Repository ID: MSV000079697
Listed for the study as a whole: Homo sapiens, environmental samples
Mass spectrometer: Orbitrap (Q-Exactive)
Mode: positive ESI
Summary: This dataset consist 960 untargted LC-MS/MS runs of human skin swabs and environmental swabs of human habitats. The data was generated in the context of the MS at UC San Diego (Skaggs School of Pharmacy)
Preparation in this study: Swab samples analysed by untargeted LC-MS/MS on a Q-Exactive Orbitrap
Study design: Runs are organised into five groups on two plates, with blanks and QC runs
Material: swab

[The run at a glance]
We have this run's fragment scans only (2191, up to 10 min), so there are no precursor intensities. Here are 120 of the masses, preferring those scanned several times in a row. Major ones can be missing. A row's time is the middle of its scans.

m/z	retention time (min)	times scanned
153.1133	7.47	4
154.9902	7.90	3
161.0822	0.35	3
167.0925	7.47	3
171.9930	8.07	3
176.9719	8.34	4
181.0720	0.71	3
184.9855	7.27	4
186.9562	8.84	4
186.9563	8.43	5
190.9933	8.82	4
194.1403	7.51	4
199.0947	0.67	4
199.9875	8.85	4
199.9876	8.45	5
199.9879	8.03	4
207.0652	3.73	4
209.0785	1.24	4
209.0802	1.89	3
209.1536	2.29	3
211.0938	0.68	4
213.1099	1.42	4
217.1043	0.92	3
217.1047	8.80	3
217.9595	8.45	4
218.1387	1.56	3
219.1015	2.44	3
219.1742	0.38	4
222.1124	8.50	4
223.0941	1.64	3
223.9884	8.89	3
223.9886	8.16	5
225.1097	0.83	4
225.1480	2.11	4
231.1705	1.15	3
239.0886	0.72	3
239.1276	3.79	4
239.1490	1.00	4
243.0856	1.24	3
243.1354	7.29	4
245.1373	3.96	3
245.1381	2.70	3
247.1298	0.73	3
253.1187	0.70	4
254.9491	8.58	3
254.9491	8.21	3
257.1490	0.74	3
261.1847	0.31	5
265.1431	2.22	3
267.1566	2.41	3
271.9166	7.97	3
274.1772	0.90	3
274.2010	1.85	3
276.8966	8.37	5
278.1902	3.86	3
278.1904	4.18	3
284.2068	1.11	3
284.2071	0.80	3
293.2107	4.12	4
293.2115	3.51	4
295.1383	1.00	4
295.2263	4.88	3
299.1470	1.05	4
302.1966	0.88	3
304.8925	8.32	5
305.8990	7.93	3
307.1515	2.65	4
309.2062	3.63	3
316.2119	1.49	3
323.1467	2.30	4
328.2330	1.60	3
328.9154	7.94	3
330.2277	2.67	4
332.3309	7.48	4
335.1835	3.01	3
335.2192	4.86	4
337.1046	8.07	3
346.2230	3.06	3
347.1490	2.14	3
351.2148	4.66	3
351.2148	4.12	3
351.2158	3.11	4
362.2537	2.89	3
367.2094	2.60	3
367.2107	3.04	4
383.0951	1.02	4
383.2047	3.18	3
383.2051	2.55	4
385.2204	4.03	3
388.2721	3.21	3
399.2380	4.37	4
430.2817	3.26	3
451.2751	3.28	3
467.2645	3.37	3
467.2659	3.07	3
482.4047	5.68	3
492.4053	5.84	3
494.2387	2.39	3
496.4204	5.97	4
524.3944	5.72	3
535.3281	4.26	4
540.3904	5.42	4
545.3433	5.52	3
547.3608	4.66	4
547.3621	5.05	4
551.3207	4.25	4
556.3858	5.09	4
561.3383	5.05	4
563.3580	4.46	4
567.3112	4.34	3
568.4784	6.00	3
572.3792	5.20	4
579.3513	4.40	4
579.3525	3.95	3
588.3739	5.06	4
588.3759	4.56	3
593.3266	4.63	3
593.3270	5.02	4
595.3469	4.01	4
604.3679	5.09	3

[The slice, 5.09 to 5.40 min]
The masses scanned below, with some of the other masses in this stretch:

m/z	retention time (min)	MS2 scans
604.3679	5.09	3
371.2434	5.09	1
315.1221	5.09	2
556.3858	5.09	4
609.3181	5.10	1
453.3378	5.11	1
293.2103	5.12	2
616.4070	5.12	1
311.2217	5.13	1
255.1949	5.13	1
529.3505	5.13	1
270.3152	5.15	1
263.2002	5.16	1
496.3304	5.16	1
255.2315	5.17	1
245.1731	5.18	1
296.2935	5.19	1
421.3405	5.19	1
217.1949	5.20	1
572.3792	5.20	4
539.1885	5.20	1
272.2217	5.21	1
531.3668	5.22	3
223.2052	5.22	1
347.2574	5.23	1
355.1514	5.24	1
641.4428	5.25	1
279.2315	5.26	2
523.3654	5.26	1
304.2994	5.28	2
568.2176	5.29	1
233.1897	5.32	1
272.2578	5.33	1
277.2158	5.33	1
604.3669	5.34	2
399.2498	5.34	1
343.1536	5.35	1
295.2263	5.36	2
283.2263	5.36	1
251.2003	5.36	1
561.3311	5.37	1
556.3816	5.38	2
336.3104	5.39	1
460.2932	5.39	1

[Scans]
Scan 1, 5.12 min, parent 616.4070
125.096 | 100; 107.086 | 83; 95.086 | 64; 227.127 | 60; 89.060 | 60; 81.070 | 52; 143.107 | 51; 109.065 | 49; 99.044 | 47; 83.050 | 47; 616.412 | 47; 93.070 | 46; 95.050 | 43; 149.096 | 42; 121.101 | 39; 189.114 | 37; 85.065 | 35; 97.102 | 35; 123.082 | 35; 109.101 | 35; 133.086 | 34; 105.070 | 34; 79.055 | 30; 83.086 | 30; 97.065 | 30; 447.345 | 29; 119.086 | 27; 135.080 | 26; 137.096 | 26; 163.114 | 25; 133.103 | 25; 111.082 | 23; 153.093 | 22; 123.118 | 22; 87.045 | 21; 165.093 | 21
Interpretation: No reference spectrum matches. Ranked ion formulas (unconfirmed): C32H58NO10+, score 0.26. Small ions: 149.096 C10H13O+, 143.107 C8H15O2+, 137.096 C9H13O+, 135.080 C9H11O+, 133.086 C6H13O3+, 119.086 C9H11+, 109.101 C8H13+, 109.065 C7H9O+, 107.086 C8H11+, 105.070 C8H9+, 99.044 C5H7O2+, 97.102 C7H13+, 97.065 C6H9O+, 95.086 C7H11+, 95.050 C6H7O+, 93.070 C7H9+, 89.060 C4H9O2+, 85.065 C5H9O+, 83.086 C6H11+, 83.050 C5H7O+, 81.070 C6H9+, 79.055 C6H7+.

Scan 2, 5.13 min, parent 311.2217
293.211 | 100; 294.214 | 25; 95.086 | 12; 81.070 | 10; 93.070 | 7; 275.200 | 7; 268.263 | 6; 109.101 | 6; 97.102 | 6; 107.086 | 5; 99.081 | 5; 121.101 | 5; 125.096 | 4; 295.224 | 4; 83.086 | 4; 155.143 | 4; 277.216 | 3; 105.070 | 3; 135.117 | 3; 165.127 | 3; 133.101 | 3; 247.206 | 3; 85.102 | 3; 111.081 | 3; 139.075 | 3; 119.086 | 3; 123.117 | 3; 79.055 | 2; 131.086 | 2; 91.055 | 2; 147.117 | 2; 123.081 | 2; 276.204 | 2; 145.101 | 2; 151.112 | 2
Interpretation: C18H31O4+; most likely C18H30O4 as [M+H]+. No structure assigned. Estimated probability 0.71.
Peaks: m/z 81.070 C6H9+ | m/z 93.070 C7H9+ | m/z 95.086 C7H11+ | m/z 97.102 C7H13+ | m/z 99.081 C6H11O+ | m/z 107.086 C8H11+ | m/z 109.101 C8H13+ | m/z 275.200 C18H27O2+ loss of 2 H2O | m/z 293.211 C18H29O3+ loss of H2O

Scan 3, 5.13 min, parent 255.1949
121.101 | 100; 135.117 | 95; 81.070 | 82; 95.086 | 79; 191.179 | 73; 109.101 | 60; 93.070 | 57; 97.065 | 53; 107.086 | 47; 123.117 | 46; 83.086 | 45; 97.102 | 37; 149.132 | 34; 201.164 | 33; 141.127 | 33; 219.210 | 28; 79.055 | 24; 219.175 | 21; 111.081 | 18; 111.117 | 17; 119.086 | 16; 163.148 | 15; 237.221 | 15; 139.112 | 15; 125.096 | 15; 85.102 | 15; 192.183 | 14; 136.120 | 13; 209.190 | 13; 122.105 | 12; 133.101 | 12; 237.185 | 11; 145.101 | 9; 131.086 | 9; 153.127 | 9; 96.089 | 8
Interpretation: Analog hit: Brassylic acid | O=C(O)CCCCCCCCCCCC(=O)O | [M+H-H2O]+ | delta +28.0313 | +C2H4. That gives C15H27O3+. Most simply C2H4 more (chain two carbons longer, or two methyls), position undetermined. The scaffold is a hypothesis.
Peaks: m/z 79.055 C6H7+ | m/z 81.070 C6H9+ | m/z 83.086 C6H11+ | m/z 85.102 C6H13+ | m/z 93.070 C7H9+ | m/z 95.086 C7H11+ | m/z 97.065 C6H9O+ | m/z 97.102 C7H13+ | m/z 107.086 C8H11+ | m/z 109.101 C8H13+ | m/z 111.081 C7H11O+ | m/z 111.117 C8H15+ | m/z 119.086 C9H11+ | m/z 123.117 C9H15+ | m/z 131.086 C10H11+ | m/z 133.101 C10H13+ | m/z 135.117 C10H15+ | m/z 139.112 C9H15O+ | m/z 149.132 C11H17+ | m/z 153.127 C10H17O+ | m/z 163.148 C12H19+ loss of C3H8O3 | m/z 191.179 C14H23+ loss of CH2O2 + H2O | m/z 201.164 C15H21+ loss of 3 H2O | m/z 209.190 C14H25O+ loss of CH2O2 | m/z 219.175 C15H23O+ loss of 2 H2O | m/z 237.185 C15H25O2+ loss of H2O

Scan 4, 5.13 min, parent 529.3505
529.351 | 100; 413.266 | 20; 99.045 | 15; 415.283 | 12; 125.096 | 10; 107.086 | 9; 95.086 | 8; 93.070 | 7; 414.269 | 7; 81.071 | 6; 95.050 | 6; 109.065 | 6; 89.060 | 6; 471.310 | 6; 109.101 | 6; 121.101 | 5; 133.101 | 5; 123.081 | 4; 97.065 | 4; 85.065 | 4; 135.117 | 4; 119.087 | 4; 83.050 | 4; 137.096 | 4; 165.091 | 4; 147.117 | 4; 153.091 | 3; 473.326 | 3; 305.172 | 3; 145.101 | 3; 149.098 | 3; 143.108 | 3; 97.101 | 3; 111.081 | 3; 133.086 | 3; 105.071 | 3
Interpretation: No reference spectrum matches. No formula scored well. Small ions: 147.117 C11H15+, 145.101 C11H13+, 137.096 C9H13O+, 135.117 C10H15+, 133.101 C10H13+, 133.086 C6H13O3+, 111.081 C7H11O+, 109.101 C8H13+, 109.065 C7H9O+, 107.086 C8H11+, 97.101 C7H13+, 97.065 C6H9O+, 95.086 C7H11+, 95.050 C6H7O+, 93.070 C7H9+, 89.060 C4H9O2+, 85.065 C5H9O+, 83.050 C5H7O+.

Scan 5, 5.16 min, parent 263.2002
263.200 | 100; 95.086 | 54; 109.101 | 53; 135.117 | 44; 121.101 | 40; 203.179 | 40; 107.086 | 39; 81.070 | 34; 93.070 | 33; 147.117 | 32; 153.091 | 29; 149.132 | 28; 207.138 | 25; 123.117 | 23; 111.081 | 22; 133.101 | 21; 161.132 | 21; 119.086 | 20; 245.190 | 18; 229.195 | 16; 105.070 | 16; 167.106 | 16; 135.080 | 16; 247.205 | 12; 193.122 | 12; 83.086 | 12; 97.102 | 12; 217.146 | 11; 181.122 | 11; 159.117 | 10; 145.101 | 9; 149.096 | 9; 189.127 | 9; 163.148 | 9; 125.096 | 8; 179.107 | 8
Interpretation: The ion is C17H27O2+. Estimated probability 1.00.
Peaks: m/z 81.070 C6H9+ | m/z 83.086 C6H11+ | m/z 93.070 C7H9+ | m/z 95.086 C7H11+ | m/z 97.102 C7H13+ | m/z 105.070 C8H9+ | m/z 107.086 C8H11+ | m/z 109.101 C8H13+ | m/z 111.081 C7H11O+ | m/z 119.086 C9H11+ | m/z 123.117 C9H15+ | m/z 133.101 C10H13+ | m/z 135.080 C9H11O+ | m/z 135.117 C10H15+ | m/z 145.101 C11H13+ | m/z 147.117 C11H15+ | m/z 149.096 C10H13O+ | m/z 149.132 C11H17+ | m/z 153.091 C9H13O2+ | m/z 159.117 C12H15+ | m/z 161.132 C12H17+ | m/z 163.148 C12H19+ | m/z 167.106 C10H15O2+ loss of C7H12 | m/z 179.107 C11H15O2+ loss of C6H12 | m/z 181.122 C11H17O2+ loss of C6H10 | m/z 189.127 C13H17O+ loss of C4H10O | m/z 193.122 C12H17O2+ loss of C5H10 | m/z 203.179 C15H23+ loss of C2H4O2 | m/z 207.138 C13H19O2+ loss of C4H8 | m/z 245.190 C17H25O+ loss of H2O | m/z 263.200 C17H27O2+ precursor

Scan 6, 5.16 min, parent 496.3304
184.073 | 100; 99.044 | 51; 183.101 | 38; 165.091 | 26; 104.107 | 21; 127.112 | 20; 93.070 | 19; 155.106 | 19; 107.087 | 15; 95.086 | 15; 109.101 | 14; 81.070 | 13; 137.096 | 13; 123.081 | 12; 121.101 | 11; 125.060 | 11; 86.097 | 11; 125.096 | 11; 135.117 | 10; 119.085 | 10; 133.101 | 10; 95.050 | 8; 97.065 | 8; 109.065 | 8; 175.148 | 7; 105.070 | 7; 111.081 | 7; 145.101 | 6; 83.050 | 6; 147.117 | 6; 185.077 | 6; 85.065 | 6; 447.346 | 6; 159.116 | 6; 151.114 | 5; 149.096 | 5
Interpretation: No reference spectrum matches. Ranked ion formulas (unconfirmed): C24H50NO7S+, score 0.19. Small ions: 159.116 C12H15+, 155.106 C9H15O2+, 149.096 C10H13O+, 147.117 C11H15+, 145.101 C11H13+, 137.096 C9H13O+, 135.117 C10H15+, 133.101 C10H13+, 127.112 C8H15O+, 125.060 C7H9O2+, 119.085 C9H11+, 111.081 C7H11O+, 109.101 C8H13+, 109.065 C7H9O+, 105.070 C8H9+, 104.107 C5H14NO+, 99.044 C5H7O2+, 97.065 C6H9O+, 95.086 C7H11+, 95.050 C6H7O+, 93.070 C7H9+, 86.097 C5H12N+, 85.065 C5H9O+, 83.050 C5H7O+, 81.070 C6H9+.

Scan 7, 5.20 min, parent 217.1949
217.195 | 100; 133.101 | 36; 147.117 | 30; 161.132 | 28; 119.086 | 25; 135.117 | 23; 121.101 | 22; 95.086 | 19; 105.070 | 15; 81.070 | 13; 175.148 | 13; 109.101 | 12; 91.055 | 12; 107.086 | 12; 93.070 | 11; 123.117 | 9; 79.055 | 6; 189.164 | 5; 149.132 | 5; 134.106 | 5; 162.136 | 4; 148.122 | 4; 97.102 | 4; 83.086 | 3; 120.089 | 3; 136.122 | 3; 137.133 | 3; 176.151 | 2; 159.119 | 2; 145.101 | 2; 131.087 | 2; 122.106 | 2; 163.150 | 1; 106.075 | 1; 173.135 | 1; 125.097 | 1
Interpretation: The ion is C16H25+. Estimated probability 1.00.
Peaks: m/z 79.055 C6H7+ | m/z 81.070 C6H9+ | m/z 83.086 C6H11+ | m/z 91.055 C7H7+ | m/z 93.070 C7H9+ | m/z 95.086 C7H11+ | m/z 97.102 C7H13+ | m/z 105.070 C8H9+ | m/z 107.086 C8H11+ | m/z 109.101 C8H13+ | m/z 119.086 C9H11+ loss of C7H14 | m/z 123.117 C9H15+ loss of C7H10 | m/z 133.101 C10H13+ loss of C6H12 | m/z 135.117 C10H15+ loss of C6H10 | m/z 137.133 C10H17+ loss of C6H8 | m/z 145.101 C11H13+ loss of C5H12 | m/z 147.117 C11H15+ loss of C5H10 | m/z 149.132 C11H17+ loss of C5H8 | m/z 161.132 C12H17+ loss of C4H8 | m/z 175.148 C13H19+ loss of C3H6 | m/z 189.164 C14H21+ loss of C2H4 | m/z 217.195 C16H25+ precursor

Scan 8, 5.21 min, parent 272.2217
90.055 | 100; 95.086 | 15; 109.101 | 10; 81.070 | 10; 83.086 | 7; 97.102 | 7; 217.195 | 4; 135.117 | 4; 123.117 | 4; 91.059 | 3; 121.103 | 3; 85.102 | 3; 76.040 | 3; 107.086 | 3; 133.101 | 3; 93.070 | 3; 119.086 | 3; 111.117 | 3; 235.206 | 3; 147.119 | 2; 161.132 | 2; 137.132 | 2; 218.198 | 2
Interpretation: C15H30NO3+; most likely C15H29NO3 as [M+H]+. No structure assigned. Estimated probability 0.99.
Peaks: m/z 81.070 C6H9+ | m/z 83.086 C6H11+ | m/z 90.055 C3H8NO2+ | m/z 95.086 C7H11+ | m/z 97.102 C7H13+ | m/z 109.101 C8H13+ | m/z 123.117 C9H15+ | m/z 135.117 C10H15+

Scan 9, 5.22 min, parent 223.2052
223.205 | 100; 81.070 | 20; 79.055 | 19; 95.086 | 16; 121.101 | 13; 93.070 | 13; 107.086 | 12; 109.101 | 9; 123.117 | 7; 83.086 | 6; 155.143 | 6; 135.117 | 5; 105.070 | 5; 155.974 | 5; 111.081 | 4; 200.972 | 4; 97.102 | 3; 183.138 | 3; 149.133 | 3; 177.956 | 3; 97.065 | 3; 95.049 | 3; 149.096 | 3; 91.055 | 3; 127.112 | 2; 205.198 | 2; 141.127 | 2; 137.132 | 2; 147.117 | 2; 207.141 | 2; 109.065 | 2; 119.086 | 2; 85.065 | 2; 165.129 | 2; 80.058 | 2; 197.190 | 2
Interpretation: The ion is C15H27O+. Estimated probability 1.00.
Peaks: m/z 79.055 C6H7+ | m/z 81.070 C6H9+ | m/z 83.086 C6H11+ | m/z 85.065 C5H9O+ | m/z 91.055 C7H7+ | m/z 93.070 C7H9+ | m/z 95.049 C6H7O+ | m/z 95.086 C7H11+ | m/z 97.065 C6H9O+ | m/z 97.102 C7H13+ | m/z 105.070 C8H9+ | m/z 107.086 C8H11+ | m/z 109.065 C7H9O+ | m/z 109.101 C8H13+ | m/z 111.081 C7H11O+ | m/z 119.086 C9H11+ | m/z 123.117 C9H15+ | m/z 127.112 C8H15O+ loss of C7H12 | m/z 135.117 C10H15+ loss of C5H12O | m/z 137.132 C10H17+ loss of C5H10O | m/z 141.127 C9H17O+ loss of C6H10 | m/z 149.133 C11H17+ loss of C4H10O | m/z 155.143 C10H19O+ loss of C5H8 | m/z 197.190 C13H25O+ loss of C2H2 | m/z 223.205 C15H27O+ precursor

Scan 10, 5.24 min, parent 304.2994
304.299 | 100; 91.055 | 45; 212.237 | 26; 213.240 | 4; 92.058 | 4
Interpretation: [M]+ of C21H38N: Benzododecinium, CCCCCCCCCCCC[N+](C)(C)Cc1ccccc1, or an isomer much like it. Estimated probability 0.97.
Peaks: m/z 91.055 C7H7+ | m/z 212.237 C14H30N+ loss of C7H8 | m/z 304.299 C21H38N+ precursor

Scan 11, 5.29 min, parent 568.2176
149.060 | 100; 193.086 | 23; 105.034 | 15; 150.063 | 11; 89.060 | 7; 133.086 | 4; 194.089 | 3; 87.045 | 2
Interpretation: C30H34NO10+; most likely C30H30O10 as [M+NH4]+. No structure assigned. Estimated probability 0.91.
Peaks: m/z 89.060 C4H9O2+ | m/z 105.034 C7H5O+ | m/z 149.060 C9H9O2+ | m/z 193.086 C11H13O3+
Structure candidates for C30H30O10 [M+NH4]+, most likely first: 18% O=C(OCCOCCOC(=O)c1ccccc1C(=O)OCCOCCOC(=O)c1ccccc1)c1ccccc1 (in silico) | 82% none of these

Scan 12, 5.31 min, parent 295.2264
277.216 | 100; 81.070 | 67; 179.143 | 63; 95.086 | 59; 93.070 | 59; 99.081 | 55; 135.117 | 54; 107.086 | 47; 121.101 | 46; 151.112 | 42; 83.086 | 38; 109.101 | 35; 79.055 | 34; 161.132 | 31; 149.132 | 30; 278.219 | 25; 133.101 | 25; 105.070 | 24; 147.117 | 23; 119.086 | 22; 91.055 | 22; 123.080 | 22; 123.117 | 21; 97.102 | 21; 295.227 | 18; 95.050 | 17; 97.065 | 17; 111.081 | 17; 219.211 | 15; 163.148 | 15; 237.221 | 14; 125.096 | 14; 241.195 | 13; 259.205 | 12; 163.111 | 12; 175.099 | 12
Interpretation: C18H31O3+; most likely C18H30O3 as [M+H]+. No structure assigned. Estimated probability 0.98.
Peaks: m/z 79.055 C6H7+ | m/z 81.070 C6H9+ | m/z 83.086 C6H11+ | m/z 91.055 C7H7+ | m/z 93.070 C7H9+ | m/z 95.050 C6H7O+ | m/z 95.086 C7H11+ | m/z 97.065 C6H9O+ | m/z 97.102 C7H13+ | m/z 99.081 C6H11O+ | m/z 105.070 C8H9+ | m/z 107.086 C8H11+ | m/z 109.101 C8H13+ | m/z 111.081 C7H11O+ | m/z 119.086 C9H11+ | m/z 123.117 C9H15+ | m/z 133.101 C10H13+ | m/z 135.117 C10H15+ | m/z 147.117 C11H15+ | m/z 149.132 C11H17+ | m/z 151.112 C10H15O+ | m/z 161.132 C12H17+ | m/z 163.111 C11H15O+ | m/z 163.148 C12H19+ | m/z 179.143 C12H19O+ | m/z 219.211 C16H27+ loss of C2H4O3 | m/z 237.221 C16H29O+ loss of C2H2O2 | m/z 241.195 C18H25+ loss of 3 H2O | m/z 259.205 C18H27O+ loss of 2 H2O | m/z 277.216 C18H29O2+ loss of H2O | m/z 295.227 C18H31O3+ precursor

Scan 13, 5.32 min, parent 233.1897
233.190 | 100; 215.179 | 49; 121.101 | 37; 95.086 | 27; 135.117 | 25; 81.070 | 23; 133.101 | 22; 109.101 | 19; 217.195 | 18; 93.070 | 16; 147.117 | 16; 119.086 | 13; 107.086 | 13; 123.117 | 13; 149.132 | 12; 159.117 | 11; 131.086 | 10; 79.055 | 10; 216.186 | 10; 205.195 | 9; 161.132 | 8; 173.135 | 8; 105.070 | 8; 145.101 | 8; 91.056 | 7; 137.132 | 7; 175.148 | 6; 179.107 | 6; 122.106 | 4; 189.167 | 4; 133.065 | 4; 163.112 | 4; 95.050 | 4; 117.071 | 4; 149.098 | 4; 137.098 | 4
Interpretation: The ion is C16H25O+. Estimated probability 1.00.
Peaks: m/z 79.055 C6H7+ | m/z 81.070 C6H9+ | m/z 93.070 C7H9+ | m/z 95.086 C7H11+ | m/z 105.070 C8H9+ | m/z 107.086 C8H11+ | m/z 109.101 C8H13+ | m/z 119.086 C9H11+ | m/z 123.117 C9H15+ | m/z 131.086 C10H11+ | m/z 133.065 C9H9O+ | m/z 133.101 C10H13+ | m/z 135.117 C10H15+ loss of C6H10O | m/z 137.132 C10H17+ loss of C6H8O | m/z 145.101 C11H13+ loss of C5H12O | m/z 147.117 C11H15+ loss of C5H10O | m/z 149.132 C11H17+ loss of C5H8O | m/z 159.117 C12H15+ loss of C4H10O | m/z 161.132 C12H17+ loss of C4H8O | m/z 163.112 C11H15O+ loss of C5H10 | m/z 175.148 C13H19+ loss of C3H6O | m/z 205.195 C15H25+ loss of CO | m/z 215.179 C16H23+ loss of H2O | m/z 233.190 C16H25O+ precursor

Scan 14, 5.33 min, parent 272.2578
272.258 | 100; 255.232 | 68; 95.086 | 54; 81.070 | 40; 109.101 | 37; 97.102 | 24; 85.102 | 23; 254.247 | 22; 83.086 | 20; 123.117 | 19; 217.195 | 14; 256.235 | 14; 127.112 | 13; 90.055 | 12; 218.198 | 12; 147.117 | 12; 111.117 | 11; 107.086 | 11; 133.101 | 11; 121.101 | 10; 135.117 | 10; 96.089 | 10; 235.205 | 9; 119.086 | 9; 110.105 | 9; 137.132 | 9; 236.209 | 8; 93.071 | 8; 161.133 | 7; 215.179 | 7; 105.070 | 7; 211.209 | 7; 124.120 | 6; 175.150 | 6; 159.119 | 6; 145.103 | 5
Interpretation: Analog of Heptadecanoyl Ethanolamide (CCCCCCCCCCCCCCCCC(=O)NCCO); mass difference -42.0470, -C3H6. Likely C16H33NO2, observed as [M+H]+. Treat the relationship as a lead only.
Peaks: m/z 81.070 C6H9+ | m/z 83.086 C6H11+ | m/z 85.102 C6H13+ | m/z 90.055 C3H8NO2+ | m/z 95.086 C7H11+ | m/z 97.102 C7H13+ | m/z 105.070 C8H9+ | m/z 107.086 C8H11+ | m/z 109.101 C8H13+ | m/z 111.117 C8H15+ | m/z 123.117 C9H15+ | m/z 135.117 C10H15+ | m/z 137.132 C10H17+ | m/z 147.117 C11H15+ | m/z 254.247 C16H32NO+ loss of H2O | m/z 255.232 C16H31O2+ loss of NH3 | m/z 272.258 C16H34NO2+ precursor

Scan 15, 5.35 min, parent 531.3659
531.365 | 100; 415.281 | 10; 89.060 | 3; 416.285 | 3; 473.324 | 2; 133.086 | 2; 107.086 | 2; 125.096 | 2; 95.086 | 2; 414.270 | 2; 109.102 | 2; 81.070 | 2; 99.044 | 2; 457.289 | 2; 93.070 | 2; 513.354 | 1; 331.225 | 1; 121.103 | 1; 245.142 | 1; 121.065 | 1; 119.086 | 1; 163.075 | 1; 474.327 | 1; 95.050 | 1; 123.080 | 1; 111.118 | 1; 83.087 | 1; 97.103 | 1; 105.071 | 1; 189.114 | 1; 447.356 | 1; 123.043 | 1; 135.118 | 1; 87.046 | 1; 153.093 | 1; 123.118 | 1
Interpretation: Best ion formula, uncertain: C30H52NaO6+. Estimated probability 0.83.
Peaks: m/z 81.070 C6H9+ | m/z 93.070 C7H9+ | m/z 95.050 C6H7O+ | m/z 95.086 C7H11+ | m/z 99.044 C5H7O2+ | m/z 107.086 C8H11+ | m/z 109.102 C8H13+ | m/z 119.086 C9H11+ | m/z 121.065 C8H9O+ | m/z 163.075 C10H11O2+ | m/z 331.225 C19H32NaO3+ | m/z 415.281 C24H40NaO4+ | m/z 473.324 C27H46NaO5+ loss of C3H6O | m/z 513.354 C30H50NaO5+ loss of H2O | m/z 531.365 C30H52NaO6+ precursor
Structure candidates for C30H52O6 [M+Na]+, most likely first: 14% C=C(OO)C(C)CCC1(C)C(CCC2C(C)(O)CCC3OC(C)(C)C(O)CCC32C)=C(C)CCC1O | 6% siphonellinol E, C=C(C)C(CCC1(C)C(CCC2C(C)(O)CCC3OC(C)(C)C(O)CCC32C)=C(C)CCC1O)OO | 4% Sipholenol i, CC1(O)CCC2C1CC(O)C1(C)OC1(CCC1C(C)(O)CCC3OC(C)(C)C(O)CCC31C)C2(C)C | 76% none of these

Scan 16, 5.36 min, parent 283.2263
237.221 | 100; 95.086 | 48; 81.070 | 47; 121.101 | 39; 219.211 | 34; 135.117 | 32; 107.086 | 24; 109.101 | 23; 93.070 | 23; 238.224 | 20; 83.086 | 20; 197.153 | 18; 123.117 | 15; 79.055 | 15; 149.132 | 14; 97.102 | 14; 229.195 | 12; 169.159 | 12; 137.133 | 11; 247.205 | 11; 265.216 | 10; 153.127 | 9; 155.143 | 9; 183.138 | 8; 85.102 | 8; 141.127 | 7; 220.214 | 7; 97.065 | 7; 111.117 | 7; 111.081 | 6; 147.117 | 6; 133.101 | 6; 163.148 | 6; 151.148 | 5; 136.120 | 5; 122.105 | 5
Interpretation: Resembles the [M+H-2H2O]+ spectrum of bempedoic acid (CC(C)(CCCCCC(O)CCCCCC(C)(C)C(=O)O)C(=O)O, m/z 309.2424); the precursor differs by -C2H2. That gives C17H31O3+. The formula is firmer than the structure.
Peaks: m/z 79.055 C6H7+ | m/z 81.070 C6H9+ | m/z 83.086 C6H11+ | m/z 85.102 C6H13+ | m/z 93.070 C7H9+ | m/z 95.086 C7H11+ | m/z 97.102 C7H13+ | m/z 107.086 C8H11+ | m/z 109.101 C8H13+ | m/z 111.117 C8H15+ | m/z 123.117 C9H15+ | m/z 135.117 C10H15+ | m/z 137.133 C10H17+ | m/z 147.117 C11H15+ | m/z 149.132 C11H17+ | m/z 151.148 C11H19+ | m/z 153.127 C10H17O+ | m/z 163.148 C12H19+ | m/z 219.211 C16H27+ loss of CH2O2 + H2O | m/z 237.221 C16H29O+ loss of CH2O2 | m/z 247.205 C17H27O+ loss of 2 H2O | m/z 265.216 C17H29O2+ loss of H2O

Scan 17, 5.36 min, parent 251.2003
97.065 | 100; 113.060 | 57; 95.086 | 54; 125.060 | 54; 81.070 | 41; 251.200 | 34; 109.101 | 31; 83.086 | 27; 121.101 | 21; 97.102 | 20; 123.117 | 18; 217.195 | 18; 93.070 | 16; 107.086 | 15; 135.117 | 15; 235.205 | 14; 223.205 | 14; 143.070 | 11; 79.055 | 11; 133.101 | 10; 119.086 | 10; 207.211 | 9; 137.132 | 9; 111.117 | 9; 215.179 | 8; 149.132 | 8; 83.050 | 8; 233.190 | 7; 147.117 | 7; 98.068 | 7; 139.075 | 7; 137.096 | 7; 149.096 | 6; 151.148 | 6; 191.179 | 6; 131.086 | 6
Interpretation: The ion is C16H27O2+. Estimated probability 1.00.
Peaks: m/z 79.055 C6H7+ | m/z 81.070 C6H9+ | m/z 83.050 C5H7O+ | m/z 83.086 C6H11+ | m/z 93.070 C7H9+ | m/z 95.086 C7H11+ | m/z 97.065 C6H9O+ | m/z 97.102 C7H13+ | m/z 107.086 C8H11+ | m/z 109.101 C8H13+ | m/z 111.117 C8H15+ | m/z 113.060 C6H9O2+ | m/z 119.086 C9H11+ | m/z 123.117 C9H15+ | m/z 125.060 C7H9O2+ | m/z 131.086 C10H11+ | m/z 133.101 C10H13+ | m/z 135.117 C10H15+ | m/z 137.096 C9H13O+ | m/z 137.132 C10H17+ | m/z 139.075 C8H11O2+ | m/z 147.117 C11H15+ | m/z 149.096 C10H13O+ | m/z 149.132 C11H17+ | m/z 151.148 C11H19+ | m/z 191.179 C14H23+ loss of C2H4O2 | m/z 207.211 C15H27+ loss of CO2 | m/z 215.179 C16H23+ loss of 2 H2O | m/z 223.205 C15H27O+ loss of CO | m/z 233.190 C16H25O+ loss of H2O | m/z 251.200 C16H27O2+ precursor

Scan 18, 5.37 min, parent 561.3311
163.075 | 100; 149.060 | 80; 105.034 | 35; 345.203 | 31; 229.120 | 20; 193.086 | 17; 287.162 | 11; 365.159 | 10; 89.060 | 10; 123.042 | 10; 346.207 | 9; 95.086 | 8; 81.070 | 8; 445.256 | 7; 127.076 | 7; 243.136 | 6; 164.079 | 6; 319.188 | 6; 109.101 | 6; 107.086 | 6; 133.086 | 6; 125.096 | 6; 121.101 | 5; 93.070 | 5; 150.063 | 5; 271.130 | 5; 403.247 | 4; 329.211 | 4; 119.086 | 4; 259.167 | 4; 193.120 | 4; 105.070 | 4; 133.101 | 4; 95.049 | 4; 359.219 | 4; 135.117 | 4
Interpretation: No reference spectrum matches. No formula scored well. Small ions: 133.086 C6H13O3+, 127.076 C7H11O2+, 109.101 C8H13+, 107.086 C8H11+, 95.086 C7H11+, 93.070 C7H9+, 89.060 C4H9O2+, 81.070 C6H9+.

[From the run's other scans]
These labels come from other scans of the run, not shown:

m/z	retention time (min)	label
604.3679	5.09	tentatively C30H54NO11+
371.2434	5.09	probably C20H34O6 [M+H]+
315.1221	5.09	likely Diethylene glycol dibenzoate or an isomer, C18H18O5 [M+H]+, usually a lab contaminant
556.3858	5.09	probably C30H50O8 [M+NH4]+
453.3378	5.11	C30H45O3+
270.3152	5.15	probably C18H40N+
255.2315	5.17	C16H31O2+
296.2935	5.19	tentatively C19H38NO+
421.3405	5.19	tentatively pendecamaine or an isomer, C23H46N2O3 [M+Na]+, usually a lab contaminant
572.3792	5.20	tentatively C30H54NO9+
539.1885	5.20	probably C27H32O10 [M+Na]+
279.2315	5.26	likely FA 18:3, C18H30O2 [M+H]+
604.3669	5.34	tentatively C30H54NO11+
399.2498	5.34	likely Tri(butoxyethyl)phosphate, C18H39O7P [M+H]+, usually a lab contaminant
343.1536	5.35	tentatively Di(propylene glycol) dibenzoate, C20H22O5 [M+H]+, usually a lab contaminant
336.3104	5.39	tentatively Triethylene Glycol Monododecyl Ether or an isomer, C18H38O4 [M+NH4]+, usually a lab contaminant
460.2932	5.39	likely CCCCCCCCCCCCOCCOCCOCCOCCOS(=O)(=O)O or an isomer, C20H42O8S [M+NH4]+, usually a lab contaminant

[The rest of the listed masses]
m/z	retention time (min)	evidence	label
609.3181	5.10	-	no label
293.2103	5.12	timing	probably [M+H-H2O]+ of the molecule that gives 311.2217 (C18H30O4)
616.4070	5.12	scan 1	no label
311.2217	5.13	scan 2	probably C18H30O4 [M+H]+
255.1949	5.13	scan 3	C15H27O3+
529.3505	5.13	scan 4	no label
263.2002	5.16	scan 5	C17H27O2+
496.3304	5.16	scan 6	no label
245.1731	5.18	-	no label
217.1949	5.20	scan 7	C16H25+
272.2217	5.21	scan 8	probably C15H29NO3 [M+H]+
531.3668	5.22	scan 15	tentatively C30H52NaO6+
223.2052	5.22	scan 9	C15H27O+
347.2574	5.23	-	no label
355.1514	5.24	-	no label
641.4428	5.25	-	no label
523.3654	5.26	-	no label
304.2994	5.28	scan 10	Benzododecinium or an isomer, C21H38N [M]+, usually a lab contaminant
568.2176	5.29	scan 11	probably C30H30O10 [M+NH4]+
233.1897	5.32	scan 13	C16H25O+
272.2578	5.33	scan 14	probably C16H33NO2 [M+H]+
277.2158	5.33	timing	probably [M+H-H2O]+ of the molecule that gives 295.2263 (C18H30O3)
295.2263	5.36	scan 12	probably C18H30O3 [M+H]+
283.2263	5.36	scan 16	C17H31O3+
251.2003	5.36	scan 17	C16H27O2+
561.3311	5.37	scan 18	no label
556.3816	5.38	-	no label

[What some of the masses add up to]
- At 5.13 min, 2 masses probably come from one molecule, C18H30O4: 311.2217 [M+H]+ and 293.2103 [M+H-H2O]+.
- At 5.36 min, 2 masses probably come from one molecule, C18H30O3: 295.2263 [M+H]+ and 277.2158 [M+H-H2O]+.